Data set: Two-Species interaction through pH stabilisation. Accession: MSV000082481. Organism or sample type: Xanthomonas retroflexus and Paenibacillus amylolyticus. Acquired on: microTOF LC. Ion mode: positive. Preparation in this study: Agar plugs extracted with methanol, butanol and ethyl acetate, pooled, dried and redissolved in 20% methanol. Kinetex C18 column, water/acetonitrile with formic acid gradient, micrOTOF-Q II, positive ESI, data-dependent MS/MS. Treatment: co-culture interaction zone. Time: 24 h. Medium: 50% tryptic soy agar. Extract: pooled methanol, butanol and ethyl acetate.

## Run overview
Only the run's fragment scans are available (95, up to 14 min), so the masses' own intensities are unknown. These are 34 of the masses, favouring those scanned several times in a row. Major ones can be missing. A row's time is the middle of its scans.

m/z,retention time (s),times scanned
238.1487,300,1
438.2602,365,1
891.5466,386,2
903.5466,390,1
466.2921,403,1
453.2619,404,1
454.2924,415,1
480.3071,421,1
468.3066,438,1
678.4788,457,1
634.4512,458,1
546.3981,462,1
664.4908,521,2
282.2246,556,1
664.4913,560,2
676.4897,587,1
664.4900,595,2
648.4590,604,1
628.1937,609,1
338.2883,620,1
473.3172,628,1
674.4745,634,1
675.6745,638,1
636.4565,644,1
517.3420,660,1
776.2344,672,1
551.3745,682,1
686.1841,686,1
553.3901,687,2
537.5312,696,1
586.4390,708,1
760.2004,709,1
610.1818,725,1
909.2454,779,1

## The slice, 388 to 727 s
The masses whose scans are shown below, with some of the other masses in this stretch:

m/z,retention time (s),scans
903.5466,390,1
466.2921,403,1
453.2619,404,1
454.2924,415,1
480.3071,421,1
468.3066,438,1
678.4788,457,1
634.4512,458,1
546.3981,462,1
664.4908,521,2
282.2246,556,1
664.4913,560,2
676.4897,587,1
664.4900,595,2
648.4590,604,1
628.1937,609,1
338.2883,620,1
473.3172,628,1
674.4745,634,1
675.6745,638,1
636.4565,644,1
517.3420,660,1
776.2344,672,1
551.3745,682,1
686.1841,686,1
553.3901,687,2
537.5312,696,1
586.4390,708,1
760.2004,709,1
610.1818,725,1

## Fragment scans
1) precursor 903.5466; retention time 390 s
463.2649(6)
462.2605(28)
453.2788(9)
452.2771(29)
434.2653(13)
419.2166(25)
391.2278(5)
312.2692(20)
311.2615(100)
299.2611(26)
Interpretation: Tentatively the lipid LPE 16:1 (C21H42NO7P, [2M+H]+). Another ion of the same compound would help confirm this. (p = 0.70).
Fragment ions: 312.2692: C22H34N+

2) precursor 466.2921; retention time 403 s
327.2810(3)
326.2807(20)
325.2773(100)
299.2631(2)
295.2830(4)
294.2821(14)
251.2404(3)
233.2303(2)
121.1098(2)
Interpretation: Tentatively the lipid LPE 17:1 (C22H44NO7P, [M+H]+). (p = 0.53).
Fragment ions: 325.2773: C20H37O3+; 294.2821: C19H36NO+

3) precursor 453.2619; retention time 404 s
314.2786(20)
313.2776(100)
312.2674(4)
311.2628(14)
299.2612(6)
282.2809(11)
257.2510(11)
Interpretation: Tentative composition C26H38NaO5+. Another ion of the same compound would help confirm this. Much of the strong signal is not assigned to this ion.

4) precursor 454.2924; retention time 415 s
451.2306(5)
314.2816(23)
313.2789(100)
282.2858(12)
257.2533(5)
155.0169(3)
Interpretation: Tentative composition C21H45NO7P+. (p = 0.85). Likely class: Glycerophospholipids. A better scan would help confirm this.
Fragment ions: 313.2789: C19H37O3+

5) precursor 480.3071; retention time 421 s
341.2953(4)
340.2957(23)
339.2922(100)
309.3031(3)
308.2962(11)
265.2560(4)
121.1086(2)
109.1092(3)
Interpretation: Tentatively the lipid LPE 18:1 (C23H46NO7P, [M+H]+). A better scan would help confirm this. (p = 0.54).
Fragment ions: 339.2922: C21H39O3+; 308.2962: C20H38NO+

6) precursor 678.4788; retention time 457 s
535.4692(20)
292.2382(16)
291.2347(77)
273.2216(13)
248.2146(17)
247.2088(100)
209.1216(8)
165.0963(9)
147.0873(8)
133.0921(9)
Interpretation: Tentative composition C35H68NO11+. A better scan would help confirm this. (p = 0.74).
Fragment ions: 535.4692: C34H63O4+; 291.2347: C19H31O2+; 273.2216: C19H29O+; 247.2088: C17H27O+
Ranked candidates for C35H64O11 [M+NH4]+: CCCCCCCCCc1ccc(OCCOCCOCCOCCOCCOCCOCCOCCOCCOCCO)cc1: 0.17; CCCCCCC(C)(C)c1ccc(OCCOCCOCCOCCOCCOCCOCCOCCOCCOCCO)cc1: 0.10; not listed: 0.73

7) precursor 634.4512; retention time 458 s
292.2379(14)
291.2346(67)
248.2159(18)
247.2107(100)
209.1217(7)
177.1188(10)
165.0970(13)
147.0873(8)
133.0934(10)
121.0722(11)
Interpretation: Ion formula C33H64NO10+; adduct and structure open.

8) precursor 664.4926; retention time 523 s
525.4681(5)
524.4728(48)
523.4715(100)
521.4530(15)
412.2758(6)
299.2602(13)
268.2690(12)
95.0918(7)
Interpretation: Probably PE 30:0, C35H70NO8P, as [M+H]+. A better scan would help confirm this. (p = 0.87).
Fragment ions: 523.4715: C33H63O4+; 299.2602: C18H35O3+

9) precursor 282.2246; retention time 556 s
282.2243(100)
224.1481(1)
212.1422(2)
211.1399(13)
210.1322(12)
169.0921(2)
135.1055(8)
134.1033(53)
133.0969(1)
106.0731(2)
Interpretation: Tentative composition C17H32NS+.

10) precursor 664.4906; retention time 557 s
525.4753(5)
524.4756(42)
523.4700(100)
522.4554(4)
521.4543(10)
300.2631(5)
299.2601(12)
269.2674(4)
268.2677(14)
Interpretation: Probably PE 30:0, C35H70NO8P, as [M+H]+. A better scan would help confirm this. (p = 0.77).
Fragment ions: 299.2601: C18H35O3+; 268.2677: C17H34NO+

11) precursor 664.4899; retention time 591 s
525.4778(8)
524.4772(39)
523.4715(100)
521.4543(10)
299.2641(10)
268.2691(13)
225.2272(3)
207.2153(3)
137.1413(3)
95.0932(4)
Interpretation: Probably PE 30:0, C35H70NO8P, as [M+H]+. A better scan would help confirm this. (p = 0.74).
Fragment ions: 523.4715: C33H63O4+

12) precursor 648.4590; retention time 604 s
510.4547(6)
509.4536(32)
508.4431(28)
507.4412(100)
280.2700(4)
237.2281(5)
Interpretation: Tentative composition C34H67NO8P+. A better scan would help confirm this. (p = 0.85).
Fragment ions: 507.4412: C32H59O4+

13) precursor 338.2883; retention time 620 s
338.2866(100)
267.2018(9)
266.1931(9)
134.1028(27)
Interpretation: Ion formula C24H36N+; adduct and structure open. A better scan would help confirm this.

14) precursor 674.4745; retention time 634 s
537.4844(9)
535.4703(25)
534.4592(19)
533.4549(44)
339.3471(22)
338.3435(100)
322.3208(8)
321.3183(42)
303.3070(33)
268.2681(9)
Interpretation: Tentative composition C36H69NO8P+.
Fragment ions: 338.3435: C22H44NO+; 321.3183: C22H41O+; 303.3070: C22H39+; 268.2681: C17H34NO+

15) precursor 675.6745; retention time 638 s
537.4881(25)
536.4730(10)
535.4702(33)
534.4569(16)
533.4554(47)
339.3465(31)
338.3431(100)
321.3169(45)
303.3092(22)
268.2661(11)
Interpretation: Ion formula C44H87N2O2+; adduct and structure open. A better scan would help confirm this. (p = 0.94).
Fragment ions: 338.3431: C22H44NO+; 321.3169: C22H41O+; 303.3092: C22H39+; 268.2661: C17H34NO+

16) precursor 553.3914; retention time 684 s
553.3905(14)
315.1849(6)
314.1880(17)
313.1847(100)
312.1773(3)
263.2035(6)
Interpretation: C30H58NaO5S+; most likely C30H58O5S as [M+Na]+. No structure assigned. (p = 0.71).
Ranked candidates for C30H58O5S [M+Na]+: Didodecyl 3,3'-sulphinylbispropionate, CCCCCCCCCCCCOC(=O)CC[S+]([O-])CCC(=O)OCCCCCCCCCCCC: 0.37; not listed: 0.63

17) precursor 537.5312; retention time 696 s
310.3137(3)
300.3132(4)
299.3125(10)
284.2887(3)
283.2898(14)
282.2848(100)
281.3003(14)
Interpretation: Tentative composition C34H69N2O2+. Much of the strong signal is not assigned to this ion.

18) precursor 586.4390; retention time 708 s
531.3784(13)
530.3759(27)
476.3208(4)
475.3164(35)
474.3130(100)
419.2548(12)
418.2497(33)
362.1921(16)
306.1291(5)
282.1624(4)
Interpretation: C36H61NO3P+; most likely C36H60NO3P as [M+H]+. No structure assigned. (p = 0.83).
Fragment ions: 530.3759: C32H53NO3P+; 474.3130: C28H45NO3P+; 418.2497: C24H37NO3P+; 362.1921: C20H29NO3P+
Ranked candidates for C36H60NO3P [M+H]+: CCCCN(CCCC)P(=O)(Oc1ccc(C(C)(C)C)cc1C(C)(C)C)Oc1ccc(C(C)(C)C)cc1C(C)(C)C (in silico): 0.11; CC(C)(C)c1cc(C(C)(C)C)c(OP(N)(=O)Oc2c(C(C)(C)C)cc(C(C)(C)C)cc2C(C)(C)C)c(C(C)(C)C)c1 (in silico): 0.03; not listed: 0.86

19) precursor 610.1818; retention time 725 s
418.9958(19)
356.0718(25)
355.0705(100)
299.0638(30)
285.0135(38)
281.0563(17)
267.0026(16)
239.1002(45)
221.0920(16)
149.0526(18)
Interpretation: Reads as siloxane background ion. A better scan would help confirm this. (p = 0.93)

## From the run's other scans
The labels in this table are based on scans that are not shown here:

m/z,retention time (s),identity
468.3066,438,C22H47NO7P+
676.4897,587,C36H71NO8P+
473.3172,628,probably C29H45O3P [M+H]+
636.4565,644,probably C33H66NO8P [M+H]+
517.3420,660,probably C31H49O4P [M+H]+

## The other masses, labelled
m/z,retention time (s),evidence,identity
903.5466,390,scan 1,"tentatively LPE 16:1, C21H42NO7P [2M+H]+"
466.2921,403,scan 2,"tentatively LPE 17:1, C22H44NO7P [M+H]+"
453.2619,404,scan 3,tentatively C26H38NaO5+ (the spectrum may be mixed)
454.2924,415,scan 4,tentatively C21H45NO7P+
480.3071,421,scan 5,"tentatively LPE 18:1, C23H46NO7P [M+H]+"
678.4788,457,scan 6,tentatively C35H68NO11+
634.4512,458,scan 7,probably C33H64NO10+
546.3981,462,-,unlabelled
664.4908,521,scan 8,"likely PE 30:0, C35H70NO8P [M+H]+"
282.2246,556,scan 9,tentatively C17H32NS+
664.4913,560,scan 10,"likely PE 30:0, C35H70NO8P [M+H]+"
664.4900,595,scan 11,"likely PE 30:0, C35H70NO8P [M+H]+"
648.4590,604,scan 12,tentatively C34H67NO8P+
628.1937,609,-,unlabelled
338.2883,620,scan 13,probably C24H36N+
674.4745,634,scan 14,tentatively C36H69NO8P+
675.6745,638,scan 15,probably C44H87N2O2+
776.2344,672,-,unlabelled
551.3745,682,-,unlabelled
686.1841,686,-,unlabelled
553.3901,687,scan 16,probably C30H58O5S [M+Na]+
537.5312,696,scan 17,tentatively C34H69N2O2+ (the spectrum may be mixed)
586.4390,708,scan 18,probably C36H60NO3P [M+H]+
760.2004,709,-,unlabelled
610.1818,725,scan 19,probably a siloxane background ion